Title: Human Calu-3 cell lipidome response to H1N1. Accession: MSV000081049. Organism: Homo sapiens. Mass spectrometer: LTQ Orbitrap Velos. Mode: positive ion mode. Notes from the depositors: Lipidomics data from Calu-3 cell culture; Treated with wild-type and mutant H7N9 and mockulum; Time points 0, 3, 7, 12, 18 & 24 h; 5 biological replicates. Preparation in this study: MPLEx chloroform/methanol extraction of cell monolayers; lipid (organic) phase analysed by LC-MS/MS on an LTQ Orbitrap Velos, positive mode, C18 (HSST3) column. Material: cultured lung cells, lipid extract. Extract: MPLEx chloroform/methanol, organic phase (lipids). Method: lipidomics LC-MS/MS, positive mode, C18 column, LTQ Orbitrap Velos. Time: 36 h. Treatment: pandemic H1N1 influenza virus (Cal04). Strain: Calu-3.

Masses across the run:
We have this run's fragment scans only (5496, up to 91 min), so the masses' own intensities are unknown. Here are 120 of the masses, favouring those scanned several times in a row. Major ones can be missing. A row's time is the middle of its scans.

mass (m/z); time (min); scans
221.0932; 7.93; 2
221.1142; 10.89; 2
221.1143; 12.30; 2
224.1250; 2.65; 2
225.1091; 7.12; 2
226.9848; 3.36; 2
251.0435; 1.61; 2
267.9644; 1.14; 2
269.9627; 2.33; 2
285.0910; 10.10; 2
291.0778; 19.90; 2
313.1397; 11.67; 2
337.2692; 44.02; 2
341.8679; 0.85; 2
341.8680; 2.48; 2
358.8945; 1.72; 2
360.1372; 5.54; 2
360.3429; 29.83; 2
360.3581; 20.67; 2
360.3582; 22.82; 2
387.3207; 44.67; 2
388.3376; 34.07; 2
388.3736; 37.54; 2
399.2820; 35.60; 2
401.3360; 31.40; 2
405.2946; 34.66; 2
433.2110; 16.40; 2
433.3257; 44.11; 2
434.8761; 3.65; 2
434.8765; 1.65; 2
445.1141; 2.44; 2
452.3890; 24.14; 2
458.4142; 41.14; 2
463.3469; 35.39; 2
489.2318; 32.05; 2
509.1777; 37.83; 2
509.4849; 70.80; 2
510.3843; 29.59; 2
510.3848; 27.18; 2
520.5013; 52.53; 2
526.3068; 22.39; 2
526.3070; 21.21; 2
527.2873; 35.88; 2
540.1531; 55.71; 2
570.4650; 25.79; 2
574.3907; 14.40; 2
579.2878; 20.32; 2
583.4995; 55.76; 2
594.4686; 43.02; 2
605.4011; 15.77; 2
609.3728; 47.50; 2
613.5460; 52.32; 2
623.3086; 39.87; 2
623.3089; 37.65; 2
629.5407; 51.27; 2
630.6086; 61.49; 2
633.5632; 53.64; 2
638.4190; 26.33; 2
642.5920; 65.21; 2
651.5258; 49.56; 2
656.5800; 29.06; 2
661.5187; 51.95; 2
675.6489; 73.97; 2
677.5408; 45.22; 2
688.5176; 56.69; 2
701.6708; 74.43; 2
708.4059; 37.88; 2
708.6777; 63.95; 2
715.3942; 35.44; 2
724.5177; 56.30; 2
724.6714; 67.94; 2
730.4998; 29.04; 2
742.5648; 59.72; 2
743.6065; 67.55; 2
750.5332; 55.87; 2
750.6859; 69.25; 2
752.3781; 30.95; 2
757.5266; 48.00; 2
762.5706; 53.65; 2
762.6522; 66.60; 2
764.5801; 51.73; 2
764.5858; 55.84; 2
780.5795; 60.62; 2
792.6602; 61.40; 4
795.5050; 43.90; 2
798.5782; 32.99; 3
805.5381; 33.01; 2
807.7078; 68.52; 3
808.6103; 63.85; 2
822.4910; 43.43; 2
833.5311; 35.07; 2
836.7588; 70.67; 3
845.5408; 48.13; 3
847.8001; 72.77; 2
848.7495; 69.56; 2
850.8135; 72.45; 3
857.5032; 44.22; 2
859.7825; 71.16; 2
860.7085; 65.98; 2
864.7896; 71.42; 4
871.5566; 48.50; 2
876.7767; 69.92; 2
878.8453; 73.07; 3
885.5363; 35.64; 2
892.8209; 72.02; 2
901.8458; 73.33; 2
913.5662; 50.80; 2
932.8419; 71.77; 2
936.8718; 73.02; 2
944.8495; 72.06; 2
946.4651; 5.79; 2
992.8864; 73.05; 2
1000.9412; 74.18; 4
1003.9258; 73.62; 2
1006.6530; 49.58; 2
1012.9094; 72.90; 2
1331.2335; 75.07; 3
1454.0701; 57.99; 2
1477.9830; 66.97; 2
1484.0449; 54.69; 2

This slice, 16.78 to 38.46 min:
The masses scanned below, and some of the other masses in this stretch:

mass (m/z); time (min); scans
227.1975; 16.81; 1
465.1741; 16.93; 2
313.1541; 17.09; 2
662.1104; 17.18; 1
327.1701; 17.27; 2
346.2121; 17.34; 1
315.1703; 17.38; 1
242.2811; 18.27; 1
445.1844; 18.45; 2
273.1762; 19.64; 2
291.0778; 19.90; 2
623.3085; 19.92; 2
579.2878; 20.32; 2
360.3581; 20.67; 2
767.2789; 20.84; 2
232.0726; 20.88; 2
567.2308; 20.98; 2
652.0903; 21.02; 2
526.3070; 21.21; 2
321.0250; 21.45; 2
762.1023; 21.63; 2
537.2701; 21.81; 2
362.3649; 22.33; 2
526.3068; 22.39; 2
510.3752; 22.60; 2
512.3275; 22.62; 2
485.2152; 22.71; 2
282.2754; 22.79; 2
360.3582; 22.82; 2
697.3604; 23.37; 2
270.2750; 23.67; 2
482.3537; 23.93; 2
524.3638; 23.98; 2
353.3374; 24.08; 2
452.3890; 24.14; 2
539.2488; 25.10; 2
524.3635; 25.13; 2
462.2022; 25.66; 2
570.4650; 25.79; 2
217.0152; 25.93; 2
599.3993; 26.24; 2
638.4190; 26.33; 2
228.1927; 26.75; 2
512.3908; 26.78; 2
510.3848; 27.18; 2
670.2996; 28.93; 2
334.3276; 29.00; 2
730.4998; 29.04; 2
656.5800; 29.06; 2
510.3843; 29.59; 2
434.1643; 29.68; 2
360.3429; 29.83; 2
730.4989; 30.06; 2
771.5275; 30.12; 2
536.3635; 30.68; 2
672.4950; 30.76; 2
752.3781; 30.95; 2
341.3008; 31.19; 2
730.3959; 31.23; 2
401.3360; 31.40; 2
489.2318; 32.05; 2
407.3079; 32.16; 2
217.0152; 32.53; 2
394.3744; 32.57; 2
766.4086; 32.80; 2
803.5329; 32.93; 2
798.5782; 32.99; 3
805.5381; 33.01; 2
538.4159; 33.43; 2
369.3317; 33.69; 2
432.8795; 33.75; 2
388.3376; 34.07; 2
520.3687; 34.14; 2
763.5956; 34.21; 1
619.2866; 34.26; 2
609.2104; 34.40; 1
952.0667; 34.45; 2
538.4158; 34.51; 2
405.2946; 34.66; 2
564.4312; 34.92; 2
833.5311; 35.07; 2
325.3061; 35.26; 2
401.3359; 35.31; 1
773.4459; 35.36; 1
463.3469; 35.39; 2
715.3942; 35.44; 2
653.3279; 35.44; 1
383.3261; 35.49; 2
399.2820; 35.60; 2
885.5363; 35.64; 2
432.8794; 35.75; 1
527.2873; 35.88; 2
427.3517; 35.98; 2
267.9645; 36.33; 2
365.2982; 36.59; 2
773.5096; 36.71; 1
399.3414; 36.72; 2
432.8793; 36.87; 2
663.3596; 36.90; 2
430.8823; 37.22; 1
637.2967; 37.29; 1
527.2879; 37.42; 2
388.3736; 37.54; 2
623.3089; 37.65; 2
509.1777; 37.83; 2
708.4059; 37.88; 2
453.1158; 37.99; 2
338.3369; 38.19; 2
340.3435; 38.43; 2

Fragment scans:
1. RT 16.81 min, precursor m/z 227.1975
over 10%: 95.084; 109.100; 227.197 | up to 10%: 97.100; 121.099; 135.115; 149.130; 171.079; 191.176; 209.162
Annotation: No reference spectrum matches. No confident formula. Losses from the precursor: 2 H2O to 191.176.

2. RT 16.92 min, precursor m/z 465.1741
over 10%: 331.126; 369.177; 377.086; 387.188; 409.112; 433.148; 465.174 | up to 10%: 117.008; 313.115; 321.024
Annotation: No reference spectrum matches. No confident formula. Losses from the precursor: CH4O to 433.148, C4H8 to 409.112.

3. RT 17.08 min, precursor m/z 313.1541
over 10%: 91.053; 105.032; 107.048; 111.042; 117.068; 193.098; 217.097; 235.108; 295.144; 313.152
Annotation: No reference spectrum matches. No confident formula. Losses from the precursor: H2O to 295.144, C6H6 to 235.108.

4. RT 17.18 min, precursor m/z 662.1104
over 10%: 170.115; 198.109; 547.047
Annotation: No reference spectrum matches. Candidate ion formulas, none certain: C23H30NNaO18P+, score 0.10.

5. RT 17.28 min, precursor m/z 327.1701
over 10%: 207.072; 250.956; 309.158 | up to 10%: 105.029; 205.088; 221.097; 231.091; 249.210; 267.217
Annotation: Best ion formula, uncertain: C19H23N2O3+. A better scan would help confirm this. Much of the strong signal is not assigned to this ion.

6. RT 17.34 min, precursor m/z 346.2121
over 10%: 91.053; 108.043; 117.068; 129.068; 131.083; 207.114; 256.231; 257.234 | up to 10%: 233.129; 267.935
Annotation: Best ion formula, uncertain: C19H28N3O3+.

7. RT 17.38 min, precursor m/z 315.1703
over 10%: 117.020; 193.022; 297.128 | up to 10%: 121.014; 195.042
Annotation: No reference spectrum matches. Candidate ion formulas, none certain: C18H23N2O3+, score 0.19.

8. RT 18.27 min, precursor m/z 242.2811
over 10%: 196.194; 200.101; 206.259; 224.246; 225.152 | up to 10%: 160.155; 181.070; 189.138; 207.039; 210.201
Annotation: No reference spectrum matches. No confident formula. Losses from the precursor: 2 H2O to 206.259.

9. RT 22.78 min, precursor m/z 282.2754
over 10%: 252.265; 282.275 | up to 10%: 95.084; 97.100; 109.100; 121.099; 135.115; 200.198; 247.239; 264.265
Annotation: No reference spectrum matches. No confident formula. Losses from the precursor: H2O to 264.265, CH2O to 252.265, H2O + NH3 to 247.239.

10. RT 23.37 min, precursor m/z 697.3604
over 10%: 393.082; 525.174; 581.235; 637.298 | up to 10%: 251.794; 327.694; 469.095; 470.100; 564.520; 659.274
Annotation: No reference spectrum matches. Candidate ion formulas, none certain: C39H53O11+, score 0.16.

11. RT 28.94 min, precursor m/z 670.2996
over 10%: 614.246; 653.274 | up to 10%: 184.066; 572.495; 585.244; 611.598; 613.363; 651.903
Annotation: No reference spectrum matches. Candidate ion formulas, none certain: C37H45NNaO9+, score 0.81. The first would be C37H45NO9 as [M+Na]+. Losses from the precursor: NH3 to 653.274.

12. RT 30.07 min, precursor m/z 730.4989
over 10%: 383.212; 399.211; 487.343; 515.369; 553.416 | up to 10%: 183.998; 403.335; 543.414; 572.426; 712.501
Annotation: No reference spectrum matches. Candidate ion formulas, none certain: C37H74NNaO9P+, score 0.23.

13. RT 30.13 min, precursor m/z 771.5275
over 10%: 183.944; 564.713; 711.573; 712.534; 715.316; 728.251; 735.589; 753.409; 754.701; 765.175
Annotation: Best ion formula, uncertain: C41H76N2O9P+. A better scan would help confirm this. Much of the strong signal is not assigned to this ion.

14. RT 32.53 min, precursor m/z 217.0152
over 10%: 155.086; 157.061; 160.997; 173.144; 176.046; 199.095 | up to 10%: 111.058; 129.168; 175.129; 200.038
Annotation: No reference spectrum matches. No confident formula.

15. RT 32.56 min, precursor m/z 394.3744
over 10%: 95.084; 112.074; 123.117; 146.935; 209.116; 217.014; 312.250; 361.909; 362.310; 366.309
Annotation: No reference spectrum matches. No confident formula. By mass alone: 123.117 C9H15+.

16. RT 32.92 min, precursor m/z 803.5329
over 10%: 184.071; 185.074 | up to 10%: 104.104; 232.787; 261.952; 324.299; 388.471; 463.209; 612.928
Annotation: Best ion formula, uncertain: C45H76N2O8P+. A better scan would help confirm this.

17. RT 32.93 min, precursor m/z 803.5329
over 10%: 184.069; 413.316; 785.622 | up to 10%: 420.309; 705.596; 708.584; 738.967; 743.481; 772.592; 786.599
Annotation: Tentatively the lipid PE 40:9 (C45H72NO8P, [M+NH4]+).
Peak formulas, by exact mass: 420.309 = C25H42NO4+

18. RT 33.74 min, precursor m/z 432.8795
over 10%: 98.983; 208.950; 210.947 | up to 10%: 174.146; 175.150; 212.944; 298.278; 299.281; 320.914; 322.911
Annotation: Reads as inorganic or metal-containing ion.

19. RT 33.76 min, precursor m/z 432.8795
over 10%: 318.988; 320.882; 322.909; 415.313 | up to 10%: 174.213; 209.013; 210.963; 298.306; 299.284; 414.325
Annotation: Reads as inorganic or metal-containing ion. A better scan would help confirm this.

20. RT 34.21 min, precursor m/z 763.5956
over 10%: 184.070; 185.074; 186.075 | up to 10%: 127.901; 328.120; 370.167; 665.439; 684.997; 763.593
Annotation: Composition C41H84N2O8P+; not identified further. A better scan would help confirm this.

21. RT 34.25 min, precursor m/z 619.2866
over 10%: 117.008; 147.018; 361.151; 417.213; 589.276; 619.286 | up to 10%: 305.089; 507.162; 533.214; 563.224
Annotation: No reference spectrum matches. Candidate ion formulas, none certain: C31H43N2O11+, score 0.14. Losses from the precursor: CH2O to 589.276.

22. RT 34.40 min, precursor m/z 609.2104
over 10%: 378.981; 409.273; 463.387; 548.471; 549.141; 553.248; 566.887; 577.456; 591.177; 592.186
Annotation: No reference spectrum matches. Candidate ion formulas, none certain: C31H34ClN4O7+, score 0.11.

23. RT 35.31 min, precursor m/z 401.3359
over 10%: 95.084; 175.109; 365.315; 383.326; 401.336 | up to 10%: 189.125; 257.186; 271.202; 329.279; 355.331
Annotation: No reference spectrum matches. Candidate ion formulas, none certain: C22H45N2O4+, score 0.89. The first would be C22H44N2O4 as [M+H]+. Under C22H45N2O4+: peaks explained: 383.326 C22H43N2O3+, 365.315 C22H41N2O2+, 355.331 C21H43N2O2+, 329.279 C18H37N2O3+, 271.202 C14H27N2O3+, 257.186 C13H25N2O3+. Losses from the precursor: H2O to 383.326, 2 H2O to 365.315.

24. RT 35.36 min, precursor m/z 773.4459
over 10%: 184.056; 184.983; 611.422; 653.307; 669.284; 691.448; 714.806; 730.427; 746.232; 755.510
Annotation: Best ion formula, uncertain: C41H66NaO12+. A better scan would help confirm this.

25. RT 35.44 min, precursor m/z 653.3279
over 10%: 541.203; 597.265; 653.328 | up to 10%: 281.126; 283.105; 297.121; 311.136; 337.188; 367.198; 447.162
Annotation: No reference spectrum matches. Candidate ion formulas, none certain: C32H49N2O12+, score 0.24. Losses from the precursor: C4H8 to 597.265.

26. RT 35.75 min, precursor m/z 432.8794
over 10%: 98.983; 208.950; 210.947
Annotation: Reads as inorganic or metal-containing ion.

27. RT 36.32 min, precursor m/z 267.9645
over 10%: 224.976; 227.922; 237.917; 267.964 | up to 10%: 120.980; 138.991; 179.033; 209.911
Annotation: Reads as inorganic or metal-containing ion.

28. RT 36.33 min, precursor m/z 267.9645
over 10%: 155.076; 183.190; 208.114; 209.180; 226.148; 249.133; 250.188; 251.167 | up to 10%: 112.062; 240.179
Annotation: Reads as inorganic or metal-containing ion. A better scan would help confirm this.

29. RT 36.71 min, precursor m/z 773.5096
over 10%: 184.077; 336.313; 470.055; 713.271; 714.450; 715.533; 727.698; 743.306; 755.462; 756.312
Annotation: Tentatively the lipid PS 34:4 (C40H70NO10P, [M+NH4]+).

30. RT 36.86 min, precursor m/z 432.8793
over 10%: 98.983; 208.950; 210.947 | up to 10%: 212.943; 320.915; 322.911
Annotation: Reads as inorganic or metal-containing ion.

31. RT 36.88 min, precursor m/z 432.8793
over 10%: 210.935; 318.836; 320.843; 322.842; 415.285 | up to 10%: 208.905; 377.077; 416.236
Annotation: Reads as inorganic or metal-containing ion. A better scan would help confirm this.

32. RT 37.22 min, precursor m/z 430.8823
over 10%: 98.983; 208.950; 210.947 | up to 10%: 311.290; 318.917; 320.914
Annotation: Reads as inorganic or metal-containing ion.

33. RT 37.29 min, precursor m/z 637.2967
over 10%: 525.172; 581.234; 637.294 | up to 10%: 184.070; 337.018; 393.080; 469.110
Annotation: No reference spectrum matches. Candidate ion formulas, none certain: C34H46NaO10+, score 0.13. Losses from the precursor: C4H8 to 581.234.

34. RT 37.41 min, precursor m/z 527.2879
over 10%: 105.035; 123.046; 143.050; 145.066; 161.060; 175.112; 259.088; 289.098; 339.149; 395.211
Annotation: Best ion formula, uncertain: C28H39N4O6+. A better scan would help confirm this.
Peak formulas, by exact mass: 143.050 = C10H7O+; 161.060 = C10H9O2+; 175.112 = C12H15O+; 259.088 = C17H11N2O+; 289.098 = C18H13N2O2+; 395.211 = C27H27N2O+

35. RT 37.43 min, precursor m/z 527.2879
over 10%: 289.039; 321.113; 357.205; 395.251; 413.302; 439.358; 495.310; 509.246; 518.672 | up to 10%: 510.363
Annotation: Best ion formula, uncertain: C28H39N4O6+. A better scan would help confirm this.
Peak formulas, by exact mass: 321.113 = C20H17O4+; 357.205 = C22H29O4+; 413.302 = C25H39N3O2+•

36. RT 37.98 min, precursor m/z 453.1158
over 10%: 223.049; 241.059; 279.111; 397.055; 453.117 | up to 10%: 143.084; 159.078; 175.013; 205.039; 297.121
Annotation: Best ion formula, uncertain: C22H22NaO9+. A better scan would help confirm this. Much of the strong signal is not assigned to this ion.

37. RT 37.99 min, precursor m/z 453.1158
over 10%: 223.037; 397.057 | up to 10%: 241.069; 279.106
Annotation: Best ion formula, uncertain: C22H22NaO9+. Much of the strong signal is not assigned to this ion.

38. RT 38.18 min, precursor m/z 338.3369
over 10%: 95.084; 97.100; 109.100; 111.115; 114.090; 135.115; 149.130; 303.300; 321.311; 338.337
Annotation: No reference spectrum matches. No confident formula. Losses from the precursor: NH3 to 321.311, H2O + NH3 to 303.300.

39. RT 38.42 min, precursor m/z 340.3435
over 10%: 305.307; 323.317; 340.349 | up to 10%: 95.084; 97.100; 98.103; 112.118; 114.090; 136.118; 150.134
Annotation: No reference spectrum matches. No confident formula. Losses from the precursor: NH3 to 323.317, H2O + NH3 to 305.307.

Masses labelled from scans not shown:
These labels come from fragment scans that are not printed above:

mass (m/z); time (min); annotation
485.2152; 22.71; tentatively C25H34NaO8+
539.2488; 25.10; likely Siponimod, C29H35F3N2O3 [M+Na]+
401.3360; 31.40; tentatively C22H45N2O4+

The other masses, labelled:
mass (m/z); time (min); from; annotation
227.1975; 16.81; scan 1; unlabelled
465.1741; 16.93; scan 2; unlabelled
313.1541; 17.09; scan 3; unlabelled
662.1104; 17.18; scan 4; unlabelled
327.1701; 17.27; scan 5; tentatively C19H23N2O3+ (the spectrum may be mixed)
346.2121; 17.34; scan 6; tentatively C19H28N3O3+
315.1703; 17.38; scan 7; unlabelled
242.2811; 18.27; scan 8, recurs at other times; unlabelled (perhaps background, or a peak's tail)
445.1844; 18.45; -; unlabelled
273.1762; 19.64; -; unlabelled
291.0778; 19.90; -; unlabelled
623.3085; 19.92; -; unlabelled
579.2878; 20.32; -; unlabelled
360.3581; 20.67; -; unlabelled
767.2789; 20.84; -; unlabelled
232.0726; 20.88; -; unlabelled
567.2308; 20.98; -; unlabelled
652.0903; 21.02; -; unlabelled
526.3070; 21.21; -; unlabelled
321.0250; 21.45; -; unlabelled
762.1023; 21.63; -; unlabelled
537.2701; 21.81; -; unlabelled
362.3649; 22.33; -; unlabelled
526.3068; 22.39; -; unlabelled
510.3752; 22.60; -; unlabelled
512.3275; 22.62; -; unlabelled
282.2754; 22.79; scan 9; unlabelled
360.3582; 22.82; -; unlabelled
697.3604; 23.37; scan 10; unlabelled
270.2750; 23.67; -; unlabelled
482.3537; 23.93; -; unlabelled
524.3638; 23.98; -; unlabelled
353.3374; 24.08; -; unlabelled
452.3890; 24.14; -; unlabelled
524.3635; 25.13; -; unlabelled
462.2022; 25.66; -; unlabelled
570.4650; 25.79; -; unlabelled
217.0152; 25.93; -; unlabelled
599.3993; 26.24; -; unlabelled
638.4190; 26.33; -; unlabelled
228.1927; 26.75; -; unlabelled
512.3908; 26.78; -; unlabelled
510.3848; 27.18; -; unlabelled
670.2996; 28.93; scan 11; unlabelled
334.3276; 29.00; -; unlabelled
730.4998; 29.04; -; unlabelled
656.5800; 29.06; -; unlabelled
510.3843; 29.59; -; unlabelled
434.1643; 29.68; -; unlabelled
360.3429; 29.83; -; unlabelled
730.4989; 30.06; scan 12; unlabelled
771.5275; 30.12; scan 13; tentatively C41H76N2O9P+ (the spectrum may be mixed)
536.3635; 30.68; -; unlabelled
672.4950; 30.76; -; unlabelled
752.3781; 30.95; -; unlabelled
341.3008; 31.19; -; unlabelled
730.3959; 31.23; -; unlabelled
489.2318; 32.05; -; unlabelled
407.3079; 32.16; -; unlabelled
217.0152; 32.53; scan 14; unlabelled
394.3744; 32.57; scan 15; unlabelled
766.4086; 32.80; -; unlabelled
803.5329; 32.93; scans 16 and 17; tentatively PE 40:9, C45H72NO8P [M+NH4]+
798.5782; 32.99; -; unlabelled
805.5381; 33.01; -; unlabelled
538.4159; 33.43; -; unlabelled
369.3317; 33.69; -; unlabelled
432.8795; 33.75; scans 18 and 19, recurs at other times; probably an inorganic or metal-containing ion (perhaps background, or a peak's tail)
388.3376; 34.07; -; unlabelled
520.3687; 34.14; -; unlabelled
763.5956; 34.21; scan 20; probably C41H84N2O8P+
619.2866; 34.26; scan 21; unlabelled
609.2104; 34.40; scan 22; unlabelled
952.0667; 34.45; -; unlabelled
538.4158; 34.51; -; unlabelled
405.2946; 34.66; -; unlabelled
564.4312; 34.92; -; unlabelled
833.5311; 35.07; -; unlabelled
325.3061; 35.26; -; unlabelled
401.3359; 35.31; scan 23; unlabelled
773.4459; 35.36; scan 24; tentatively C41H66NaO12+
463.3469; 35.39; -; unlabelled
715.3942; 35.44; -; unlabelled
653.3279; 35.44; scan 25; unlabelled
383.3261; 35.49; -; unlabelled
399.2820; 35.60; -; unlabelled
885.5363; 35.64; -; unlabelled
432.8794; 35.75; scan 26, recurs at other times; probably an inorganic or metal-containing ion (perhaps background, or a peak's tail)
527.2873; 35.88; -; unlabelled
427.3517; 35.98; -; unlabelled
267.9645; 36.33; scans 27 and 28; probably an inorganic or metal-containing ion
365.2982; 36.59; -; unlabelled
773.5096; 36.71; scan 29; tentatively PS 34:4, C40H70NO10P [M+NH4]+
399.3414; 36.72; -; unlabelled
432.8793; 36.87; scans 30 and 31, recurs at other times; probably an inorganic or metal-containing ion (perhaps background, or a peak's tail)
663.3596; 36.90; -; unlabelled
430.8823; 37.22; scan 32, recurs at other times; probably an inorganic or metal-containing ion (perhaps background, or a peak's tail)
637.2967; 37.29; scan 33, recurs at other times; unlabelled (perhaps background, or a peak's tail)
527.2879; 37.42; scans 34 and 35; tentatively C28H39N4O6+
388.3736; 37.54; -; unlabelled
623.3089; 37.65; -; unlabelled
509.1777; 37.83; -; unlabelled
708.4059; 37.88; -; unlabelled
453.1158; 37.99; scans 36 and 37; tentatively C22H22NaO9+ (the spectrum may be mixed)
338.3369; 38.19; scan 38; unlabelled
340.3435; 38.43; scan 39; unlabelled